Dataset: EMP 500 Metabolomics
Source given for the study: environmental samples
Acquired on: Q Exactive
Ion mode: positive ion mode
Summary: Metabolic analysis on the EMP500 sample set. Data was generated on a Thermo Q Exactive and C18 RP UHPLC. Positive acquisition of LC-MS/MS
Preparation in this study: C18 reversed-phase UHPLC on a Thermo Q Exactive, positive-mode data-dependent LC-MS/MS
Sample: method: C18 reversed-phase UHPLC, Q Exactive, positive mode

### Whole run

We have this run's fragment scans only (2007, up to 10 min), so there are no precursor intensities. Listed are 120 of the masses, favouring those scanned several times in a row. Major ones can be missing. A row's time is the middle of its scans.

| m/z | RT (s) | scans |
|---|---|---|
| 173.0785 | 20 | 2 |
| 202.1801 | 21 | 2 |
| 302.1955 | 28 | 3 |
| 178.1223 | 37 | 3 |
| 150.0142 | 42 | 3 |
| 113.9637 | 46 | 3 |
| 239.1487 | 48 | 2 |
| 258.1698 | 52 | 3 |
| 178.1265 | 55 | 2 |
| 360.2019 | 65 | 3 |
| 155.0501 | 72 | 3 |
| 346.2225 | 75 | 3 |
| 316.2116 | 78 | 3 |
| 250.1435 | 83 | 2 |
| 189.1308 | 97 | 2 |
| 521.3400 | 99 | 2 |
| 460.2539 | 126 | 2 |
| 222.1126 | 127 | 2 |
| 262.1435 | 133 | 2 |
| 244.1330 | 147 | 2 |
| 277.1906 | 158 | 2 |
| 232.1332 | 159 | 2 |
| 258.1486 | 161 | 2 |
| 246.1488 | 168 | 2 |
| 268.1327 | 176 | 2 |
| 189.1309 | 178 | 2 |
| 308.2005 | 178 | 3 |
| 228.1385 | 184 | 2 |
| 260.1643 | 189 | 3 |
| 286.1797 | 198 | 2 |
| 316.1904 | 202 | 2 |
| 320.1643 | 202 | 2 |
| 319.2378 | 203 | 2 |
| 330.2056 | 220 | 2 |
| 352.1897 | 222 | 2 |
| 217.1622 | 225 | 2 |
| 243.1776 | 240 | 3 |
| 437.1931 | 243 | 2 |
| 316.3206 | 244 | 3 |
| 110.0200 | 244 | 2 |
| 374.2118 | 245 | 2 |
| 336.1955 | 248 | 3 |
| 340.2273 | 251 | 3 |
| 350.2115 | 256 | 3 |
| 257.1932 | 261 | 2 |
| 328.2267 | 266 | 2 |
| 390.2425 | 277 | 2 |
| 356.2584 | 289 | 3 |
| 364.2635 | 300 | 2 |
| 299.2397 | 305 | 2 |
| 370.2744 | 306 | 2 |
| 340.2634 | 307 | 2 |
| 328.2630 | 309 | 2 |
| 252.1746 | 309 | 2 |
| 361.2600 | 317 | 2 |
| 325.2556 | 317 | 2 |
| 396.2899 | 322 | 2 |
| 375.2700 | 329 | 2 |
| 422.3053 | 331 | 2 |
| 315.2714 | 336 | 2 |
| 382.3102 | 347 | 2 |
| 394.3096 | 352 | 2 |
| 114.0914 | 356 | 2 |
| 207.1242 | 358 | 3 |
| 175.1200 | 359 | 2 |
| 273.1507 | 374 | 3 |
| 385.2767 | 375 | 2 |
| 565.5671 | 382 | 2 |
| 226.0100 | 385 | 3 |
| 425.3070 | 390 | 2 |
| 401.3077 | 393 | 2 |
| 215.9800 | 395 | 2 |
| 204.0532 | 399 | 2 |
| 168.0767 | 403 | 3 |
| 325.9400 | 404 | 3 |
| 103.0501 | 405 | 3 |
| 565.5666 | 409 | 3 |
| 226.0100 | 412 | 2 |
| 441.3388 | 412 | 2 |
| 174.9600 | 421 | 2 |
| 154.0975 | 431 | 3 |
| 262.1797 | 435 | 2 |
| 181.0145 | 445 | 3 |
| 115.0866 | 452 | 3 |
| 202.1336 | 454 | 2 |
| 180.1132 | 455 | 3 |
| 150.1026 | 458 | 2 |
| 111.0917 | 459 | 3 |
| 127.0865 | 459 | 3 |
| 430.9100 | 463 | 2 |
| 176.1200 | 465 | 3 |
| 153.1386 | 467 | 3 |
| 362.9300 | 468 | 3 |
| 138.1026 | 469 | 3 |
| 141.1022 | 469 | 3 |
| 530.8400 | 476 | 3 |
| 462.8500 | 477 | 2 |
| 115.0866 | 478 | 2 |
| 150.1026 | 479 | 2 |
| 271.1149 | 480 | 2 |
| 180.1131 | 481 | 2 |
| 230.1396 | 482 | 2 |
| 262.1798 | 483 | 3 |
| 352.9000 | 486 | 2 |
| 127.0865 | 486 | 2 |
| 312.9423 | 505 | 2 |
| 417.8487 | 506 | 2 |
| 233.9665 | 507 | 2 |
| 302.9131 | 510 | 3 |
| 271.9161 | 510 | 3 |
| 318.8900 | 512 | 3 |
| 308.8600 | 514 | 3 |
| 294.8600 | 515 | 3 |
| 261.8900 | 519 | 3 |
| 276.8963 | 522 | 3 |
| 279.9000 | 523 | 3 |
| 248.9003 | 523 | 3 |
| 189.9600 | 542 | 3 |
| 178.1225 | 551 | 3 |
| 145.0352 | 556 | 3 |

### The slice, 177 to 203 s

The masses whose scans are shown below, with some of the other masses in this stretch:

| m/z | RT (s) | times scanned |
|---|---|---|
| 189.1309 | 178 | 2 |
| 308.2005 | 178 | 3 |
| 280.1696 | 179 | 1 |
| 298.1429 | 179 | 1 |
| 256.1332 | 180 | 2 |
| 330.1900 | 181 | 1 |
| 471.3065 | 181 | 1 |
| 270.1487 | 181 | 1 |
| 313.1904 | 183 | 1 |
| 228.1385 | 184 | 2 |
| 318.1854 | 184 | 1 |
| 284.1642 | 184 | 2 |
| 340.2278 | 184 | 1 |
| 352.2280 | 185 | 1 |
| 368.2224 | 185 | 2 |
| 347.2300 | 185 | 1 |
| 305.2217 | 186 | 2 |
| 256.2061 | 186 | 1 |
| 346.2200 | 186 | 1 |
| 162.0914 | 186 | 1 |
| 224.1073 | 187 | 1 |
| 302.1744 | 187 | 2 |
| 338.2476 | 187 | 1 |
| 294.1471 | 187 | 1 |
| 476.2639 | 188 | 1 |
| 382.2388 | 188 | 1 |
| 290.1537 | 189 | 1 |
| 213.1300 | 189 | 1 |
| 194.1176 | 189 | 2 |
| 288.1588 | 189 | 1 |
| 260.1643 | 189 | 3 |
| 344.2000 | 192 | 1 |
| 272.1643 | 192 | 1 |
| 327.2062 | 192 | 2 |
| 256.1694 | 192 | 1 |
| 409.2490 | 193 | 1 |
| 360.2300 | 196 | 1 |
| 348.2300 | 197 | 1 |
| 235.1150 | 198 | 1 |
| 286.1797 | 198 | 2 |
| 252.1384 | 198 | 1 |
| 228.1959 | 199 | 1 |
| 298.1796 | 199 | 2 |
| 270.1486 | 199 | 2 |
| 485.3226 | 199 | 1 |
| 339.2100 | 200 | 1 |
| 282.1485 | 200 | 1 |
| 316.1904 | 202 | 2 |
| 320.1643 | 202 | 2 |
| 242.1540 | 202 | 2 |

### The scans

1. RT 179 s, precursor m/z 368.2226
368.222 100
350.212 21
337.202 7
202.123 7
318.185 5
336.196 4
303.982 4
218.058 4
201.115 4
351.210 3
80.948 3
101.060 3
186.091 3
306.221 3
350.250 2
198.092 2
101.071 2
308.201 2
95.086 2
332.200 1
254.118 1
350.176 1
Ion formula C23H30NO3+; adduct and structure open. Confidence 0.99.
Annotated peaks:
- 368.222 C23H30NO3+ precursor
- 350.212 C23H28NO2+
- 336.196 C22H26NO2+
- 332.200 C23H26NO+
- 318.185 C22H24NO+
- 308.201 C21H26NO+
- 306.221 C22H28N+
- 254.118 C16H16NO2+
- 202.123 C13H16NO+
- 201.115 C13H15NO+•
- 198.092 C13H12NO+
- 186.091 C12H12NO+
- 101.060 C5H9O2+
- 95.086 C7H11+

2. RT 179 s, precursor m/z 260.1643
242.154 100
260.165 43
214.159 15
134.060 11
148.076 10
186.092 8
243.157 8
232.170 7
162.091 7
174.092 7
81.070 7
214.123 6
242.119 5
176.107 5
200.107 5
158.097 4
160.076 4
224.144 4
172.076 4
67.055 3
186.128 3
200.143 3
Ion formula C16H22NO2+; adduct and structure open. Confidence 1.00.
Annotated peaks:
- 260.165 C16H22NO2+ precursor
- 242.154 C16H20NO+
- 232.170 C15H22NO+
- 214.159 C15H20N+
- 214.123 C14H16NO+
- 200.107 C13H14NO+
- 186.092 C12H12NO+
- 176.107 C11H14NO+
- 174.092 C11H12NO+
- 162.091 C10H12NO+
- 158.097 C11H12N+
- 148.076 C9H10NO+
- 134.060 C8H8NO+
- 81.070 C6H9+

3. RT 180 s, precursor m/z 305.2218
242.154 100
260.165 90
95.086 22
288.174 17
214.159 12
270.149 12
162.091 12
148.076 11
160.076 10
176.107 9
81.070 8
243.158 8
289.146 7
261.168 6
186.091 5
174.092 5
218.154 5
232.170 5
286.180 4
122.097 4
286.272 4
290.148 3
Losses from the precursor: C2H7N to 260.165, C3H9NO2 to 214.159. Small ions: 95.086 C7H11+, 81.070 C6H9+. Formula candidates: C18H29N2O2+ 0.21. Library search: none.

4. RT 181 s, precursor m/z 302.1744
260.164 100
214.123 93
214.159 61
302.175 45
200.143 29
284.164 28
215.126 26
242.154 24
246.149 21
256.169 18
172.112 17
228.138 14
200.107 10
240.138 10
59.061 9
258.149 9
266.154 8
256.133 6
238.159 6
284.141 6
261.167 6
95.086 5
C18H24NO3+; most likely C18H23NO3 as [M+H]+. No structure assigned. Confidence 0.82.
Annotated peaks:
- 302.175 C18H24NO3+ precursor
- 284.164 C18H22NO2+
- 266.154 C18H20NO+
- 260.164 C16H22NO2+
- 258.149 C16H20NO2+
- 256.169 C17H22NO+
- 256.133 C16H18NO2+
- 246.149 C15H20NO2+
- 242.154 C16H20NO+
- 240.138 C16H18NO+
- 238.159 C17H20N+
- 228.138 C15H18NO+
- 214.159 C15H20N+
- 214.123 C14H16NO+
- 200.143 C14H18N+
- 200.107 C13H14NO+
- 172.112 C12H14N+
- 95.086 C7H11+

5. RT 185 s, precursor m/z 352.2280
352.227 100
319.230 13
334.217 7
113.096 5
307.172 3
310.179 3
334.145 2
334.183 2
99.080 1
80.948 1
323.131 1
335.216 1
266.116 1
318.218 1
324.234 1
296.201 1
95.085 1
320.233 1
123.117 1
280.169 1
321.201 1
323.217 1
Ion formula probably C23H30NO2+.

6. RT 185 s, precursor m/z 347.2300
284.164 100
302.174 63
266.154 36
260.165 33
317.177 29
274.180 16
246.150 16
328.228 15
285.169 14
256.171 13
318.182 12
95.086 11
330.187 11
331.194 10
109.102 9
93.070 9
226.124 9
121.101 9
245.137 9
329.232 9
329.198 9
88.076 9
Small ions: 121.101 C9H13+, 109.102 C8H13+, 95.086 C7H11+, 93.070 C7H9+, 88.076 C4H10NO+. Formula: undetermined. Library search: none.

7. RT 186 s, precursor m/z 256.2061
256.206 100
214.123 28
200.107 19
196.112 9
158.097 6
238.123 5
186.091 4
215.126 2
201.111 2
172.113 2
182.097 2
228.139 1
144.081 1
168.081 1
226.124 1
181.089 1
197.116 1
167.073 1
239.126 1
Small ions: 172.113 C12H14N+, 158.097 C11H12N+. Formula: undetermined. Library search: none.

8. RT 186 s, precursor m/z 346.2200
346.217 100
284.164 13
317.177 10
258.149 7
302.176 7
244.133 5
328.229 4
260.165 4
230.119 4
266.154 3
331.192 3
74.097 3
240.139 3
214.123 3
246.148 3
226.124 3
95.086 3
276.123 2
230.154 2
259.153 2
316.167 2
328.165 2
Small ions: 95.086 C7H11+, 74.097 C4H12N+. Formula: undetermined. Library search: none.

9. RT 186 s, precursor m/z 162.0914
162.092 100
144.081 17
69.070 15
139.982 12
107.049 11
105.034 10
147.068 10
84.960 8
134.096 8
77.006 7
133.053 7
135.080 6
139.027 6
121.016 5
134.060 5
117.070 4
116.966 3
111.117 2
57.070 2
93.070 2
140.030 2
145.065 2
Ion formula C10H12NO+; adduct and structure open. Confidence 1.00.
Annotated peaks:
- 162.092 C10H12NO+ precursor
- 147.068 C9H9NO+•
- 145.065 C10H9O+
- 144.081 C10H10N+
- 135.080 C9H11O+
- 134.096 C9H12N+
- 134.060 C8H8NO+
- 133.053 C8H7NO+•
- 117.070 C9H9+
- 107.049 C7H7O+
- 105.034 C7H5O+
- 93.070 C7H9+
- 69.070 C5H9+
- 57.070 C4H9+

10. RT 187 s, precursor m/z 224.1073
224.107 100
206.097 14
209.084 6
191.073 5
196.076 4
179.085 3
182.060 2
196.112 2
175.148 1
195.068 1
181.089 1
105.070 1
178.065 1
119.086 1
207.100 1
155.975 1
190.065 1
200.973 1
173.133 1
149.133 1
C15H14NO+; most likely C15H13NO as [M+H]+. No structure assigned. Confidence 0.97.
Chance of each structure for C15H13NO [M+H]+:
- 10-methyl-6,10-dihydrocyclohepta[c]isoquinolin-5-one, CC1C=CC=c2[nH]c(=O)c3ccccc3c2=C1: 6%
- CCc1ccc2[nH]c(=O)c3ccccc3c2c1 (in silico): 5%
- something else: 89%
Annotated peaks:
- 224.107 C15H14NO+ precursor
- 209.084 C14H11NO+•
- 206.097 C15H12N+
- 196.112 C14H14N+
- 196.076 C13H10NO+
- 191.073 C14H9N+•
- 190.065 C14H8N+
- 182.060 C12H8NO+
- 179.085 C14H11+
- 178.065 C13H8N+
- 119.086 C9H11+
- 105.070 C8H9+

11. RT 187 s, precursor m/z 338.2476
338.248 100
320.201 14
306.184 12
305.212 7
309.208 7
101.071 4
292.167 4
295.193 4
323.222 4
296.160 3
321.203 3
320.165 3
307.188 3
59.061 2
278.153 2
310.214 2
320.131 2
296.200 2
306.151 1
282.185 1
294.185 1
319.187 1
Losses from the precursor: C3H6 to 296.200. Small ions: 101.071 C4H9N2O+, 59.061 C2H7N2+. Formula: undetermined. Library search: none.

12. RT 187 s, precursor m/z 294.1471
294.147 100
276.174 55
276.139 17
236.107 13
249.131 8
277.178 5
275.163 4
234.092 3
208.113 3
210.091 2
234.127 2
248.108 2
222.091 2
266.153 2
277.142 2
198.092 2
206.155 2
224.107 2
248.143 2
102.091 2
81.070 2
Ion formula probably C17H21NNaO2+. Another ion of the same compound would help confirm this.

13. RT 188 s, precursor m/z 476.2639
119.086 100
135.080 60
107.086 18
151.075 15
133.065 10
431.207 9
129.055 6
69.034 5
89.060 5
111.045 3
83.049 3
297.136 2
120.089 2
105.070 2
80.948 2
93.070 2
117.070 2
Ion formula probably C26H38NO7+. Confidence 0.61.
Annotated peaks:
- 431.207 C24H31O7+
- 151.075 C9H11O2+
- 135.080 C9H11O+
- 133.065 C9H9O+
- 129.055 C6H9O3+
- 119.086 C9H11+
- 107.086 C8H11+
- 69.034 C4H5O+

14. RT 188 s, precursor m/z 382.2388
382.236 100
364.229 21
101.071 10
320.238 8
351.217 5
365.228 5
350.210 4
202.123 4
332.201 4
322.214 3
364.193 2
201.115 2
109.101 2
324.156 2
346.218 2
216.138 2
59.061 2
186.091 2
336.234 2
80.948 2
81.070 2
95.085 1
Losses from the precursor: H2O to 364.229. Small ions: 109.101 C8H13+, 101.071 C4H9N2O+, 95.085 C7H11+, 81.070 C6H9+, 59.061 C2H7N2+. Formula: undetermined. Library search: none.

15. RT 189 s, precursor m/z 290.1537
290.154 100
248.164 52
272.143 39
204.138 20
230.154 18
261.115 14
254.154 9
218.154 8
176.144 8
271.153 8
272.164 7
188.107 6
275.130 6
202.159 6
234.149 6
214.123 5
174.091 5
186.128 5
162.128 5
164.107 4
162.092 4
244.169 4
Ion formula probably C20H20NO+.

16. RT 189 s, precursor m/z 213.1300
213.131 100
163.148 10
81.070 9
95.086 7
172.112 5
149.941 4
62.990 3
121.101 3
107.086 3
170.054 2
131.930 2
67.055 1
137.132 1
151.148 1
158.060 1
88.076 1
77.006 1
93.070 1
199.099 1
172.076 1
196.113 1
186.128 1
Ion formula probably C12H21OS+. A better scan would help confirm this. Confidence 0.85.
Annotated peaks:
- 213.131 C12H21OS+ precursor
- 163.148 C12H19+
- 151.148 C11H19+
- 137.132 C10H17+
- 121.101 C9H13+
- 107.086 C8H11+
- 95.086 C7H11+
- 93.070 C7H9+
- 81.070 C6H9+
- 77.006 C2H5OS+
- 67.055 C5H7+
- 62.990 CH3OS+

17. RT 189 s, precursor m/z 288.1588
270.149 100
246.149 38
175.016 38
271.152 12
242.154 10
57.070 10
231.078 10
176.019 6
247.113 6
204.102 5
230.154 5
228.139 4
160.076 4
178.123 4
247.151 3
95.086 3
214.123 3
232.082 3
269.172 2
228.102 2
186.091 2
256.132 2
C17H22NO3+; most likely C17H21NO3 as [M+H]+. No structure assigned. Confidence 0.78.
Annotated peaks:
- 270.149 C17H20NO2+
- 246.149 C15H20NO2+
- 242.154 C16H20NO+
- 230.154 C15H20NO+
- 228.139 C15H18NO+
- 204.102 C12H14NO2+
- 160.076 C10H10NO+
- 57.070 C4H9+

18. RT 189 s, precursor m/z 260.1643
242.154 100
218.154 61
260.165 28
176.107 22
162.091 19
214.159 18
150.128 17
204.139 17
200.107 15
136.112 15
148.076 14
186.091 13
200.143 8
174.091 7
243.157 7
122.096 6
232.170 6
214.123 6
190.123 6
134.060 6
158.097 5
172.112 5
Ion formula C16H22NO2+; adduct and structure open. Confidence 1.00.
Annotated peaks:
- 260.165 C16H22NO2+ precursor
- 242.154 C16H20NO+
- 232.170 C15H22NO+
- 218.154 C14H20NO+
- 214.159 C15H20N+
- 214.123 C14H16NO+
- 204.139 C13H18NO+
- 200.143 C14H18N+
- 200.107 C13H14NO+
- 190.123 C12H16NO+
- 186.091 C12H12NO+
- 176.107 C11H14NO+
- 174.091 C11H12NO+
- 172.112 C12H14N+
- 162.091 C10H12NO+
- 158.097 C11H12N+
- 150.128 C10H16N+
- 148.076 C9H10NO+
- 136.112 C9H14N+
- 134.060 C8H8NO+
- 122.096 C8H12N+

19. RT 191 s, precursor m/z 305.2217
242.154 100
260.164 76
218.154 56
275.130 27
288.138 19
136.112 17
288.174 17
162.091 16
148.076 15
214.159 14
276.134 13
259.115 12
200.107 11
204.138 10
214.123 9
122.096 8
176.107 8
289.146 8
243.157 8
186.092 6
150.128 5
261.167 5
Losses from the precursor: C2H7N to 260.164, C3H9NO2 to 214.159. Small ions: 150.128 C10H16N+, 136.112 C9H14N+, 122.096 C8H12N+. Formula candidates: C18H29N2O2+ 0.13. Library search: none.

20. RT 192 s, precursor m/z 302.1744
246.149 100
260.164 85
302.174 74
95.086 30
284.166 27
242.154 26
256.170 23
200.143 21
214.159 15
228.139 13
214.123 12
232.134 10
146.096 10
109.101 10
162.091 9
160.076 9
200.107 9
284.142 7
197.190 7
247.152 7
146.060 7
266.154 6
C18H24NO3+; most likely C18H23NO3 as [M+H]+. No structure assigned. Confidence 0.83.
Annotated peaks:
- 302.174 C18H24NO3+ precursor
- 284.166 C18H22NO2+
- 266.154 C18H20NO+
- 260.164 C16H22NO2+
- 256.170 C17H22NO+
- 246.149 C15H20NO2+
- 242.154 C16H20NO+
- 232.134 C14H18NO2+
- 228.139 C15H18NO+
- 214.159 C15H20N+
- 214.123 C14H16NO+
- 200.143 C14H18N+
- 200.107 C13H14NO+
- 162.091 C10H12NO+
- 160.076 C10H10NO+
- 146.096 C10H12N+
- 146.060 C9H8NO+
- 109.101 C8H13+
- 95.086 C7H11+

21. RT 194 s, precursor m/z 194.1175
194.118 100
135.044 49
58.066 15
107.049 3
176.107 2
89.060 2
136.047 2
C11H16NO2+; most likely C11H16NO2 as [M]+. No structure assigned. Confidence 0.88.
Chance of each structure for C11H16NO2 [M]+:
- (4-carboxyphenyl)methyl-trimethylazanium, C[N+](C)(C)Cc1ccc(C(=O)O)cc1: 57%
- (3-carboxyphenyl)methyl-trimethylazanium, C[N+](C)(C)Cc1cccc(C(=O)O)c1: 6%
- something else: 37%
Annotated peaks:
- 194.118 C11H16NO2+ precursor
- 176.107 C11H14NO+
- 135.044 C8H7O2+
- 107.049 C7H7O+
- 58.066 C3H8N+

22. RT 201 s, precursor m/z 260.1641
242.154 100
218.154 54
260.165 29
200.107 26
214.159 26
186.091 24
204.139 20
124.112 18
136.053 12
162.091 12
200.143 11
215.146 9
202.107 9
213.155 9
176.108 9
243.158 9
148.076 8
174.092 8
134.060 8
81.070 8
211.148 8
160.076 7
Ion formula C16H22NO2+; adduct and structure open. Confidence 1.00.
Annotated peaks:
- 260.165 C16H22NO2+ precursor
- 242.154 C16H20NO+
- 218.154 C14H20NO+
- 214.159 C15H20N+
- 204.139 C13H18NO+
- 200.143 C14H18N+
- 200.107 C13H14NO+
- 186.091 C12H12NO+
- 176.108 C11H14NO+
- 174.092 C11H12NO+
- 162.091 C10H12NO+
- 160.076 C10H10NO+
- 148.076 C9H10NO+
- 136.053 C8H8O2+•
- 134.060 C8H8NO+
- 124.112 C8H14N+
- 81.070 C6H9+

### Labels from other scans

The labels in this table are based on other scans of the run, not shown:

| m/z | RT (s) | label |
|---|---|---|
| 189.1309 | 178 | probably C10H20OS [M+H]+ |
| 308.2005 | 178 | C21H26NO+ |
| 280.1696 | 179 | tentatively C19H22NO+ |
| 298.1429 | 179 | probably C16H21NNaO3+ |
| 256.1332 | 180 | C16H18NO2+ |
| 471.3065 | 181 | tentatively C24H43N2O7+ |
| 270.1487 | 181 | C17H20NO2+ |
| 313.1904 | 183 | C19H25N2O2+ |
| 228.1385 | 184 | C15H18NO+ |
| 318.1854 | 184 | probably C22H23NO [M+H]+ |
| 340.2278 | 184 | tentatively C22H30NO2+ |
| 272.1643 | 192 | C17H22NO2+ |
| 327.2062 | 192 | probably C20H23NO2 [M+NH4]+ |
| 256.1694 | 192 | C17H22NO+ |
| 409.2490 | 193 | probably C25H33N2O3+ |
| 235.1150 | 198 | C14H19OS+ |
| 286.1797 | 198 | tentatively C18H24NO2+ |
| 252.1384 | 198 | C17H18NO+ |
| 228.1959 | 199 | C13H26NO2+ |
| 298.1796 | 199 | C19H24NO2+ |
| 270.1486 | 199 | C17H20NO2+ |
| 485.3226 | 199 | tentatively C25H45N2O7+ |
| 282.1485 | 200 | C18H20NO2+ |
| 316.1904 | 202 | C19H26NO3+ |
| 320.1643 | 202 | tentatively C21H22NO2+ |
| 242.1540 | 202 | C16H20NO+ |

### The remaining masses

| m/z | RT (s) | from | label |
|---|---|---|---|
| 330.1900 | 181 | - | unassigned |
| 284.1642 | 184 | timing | probably [M+H-H2O]+ of the molecule that gives 302.1744 (C18H23NO3) |
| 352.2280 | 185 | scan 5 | tentatively C23H30NO2+ |
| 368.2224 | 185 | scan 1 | C23H30NO3+ |
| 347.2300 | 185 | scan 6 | unassigned |
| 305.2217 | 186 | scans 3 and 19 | unassigned |
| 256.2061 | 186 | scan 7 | unassigned |
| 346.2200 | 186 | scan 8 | unassigned |
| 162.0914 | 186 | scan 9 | C10H12NO+ |
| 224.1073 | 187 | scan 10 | probably C15H13NO [M+H]+ |
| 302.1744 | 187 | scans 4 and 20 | probably C18H23NO3 [M+H]+ |
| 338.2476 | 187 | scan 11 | unassigned |
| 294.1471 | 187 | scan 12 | tentatively C17H21NNaO2+ |
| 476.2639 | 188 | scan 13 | tentatively C26H38NO7+ |
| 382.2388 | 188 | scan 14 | unassigned |
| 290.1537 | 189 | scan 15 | tentatively C20H20NO+ |
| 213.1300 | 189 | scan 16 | tentatively C12H21OS+ |
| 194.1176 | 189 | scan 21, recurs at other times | probably C11H16NO2 [M]+ (perhaps background, or a peak's tail) |
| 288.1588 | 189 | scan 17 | probably C17H21NO3 [M+H]+ |
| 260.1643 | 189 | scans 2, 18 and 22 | C16H22NO2+ |
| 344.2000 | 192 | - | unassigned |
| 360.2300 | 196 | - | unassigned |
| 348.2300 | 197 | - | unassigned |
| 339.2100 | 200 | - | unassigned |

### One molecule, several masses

- At 187 s, 2 masses probably come from one molecule, C18H23NO3: 302.1744 [M+H]+ and 284.1642 [M+H-H2O]+.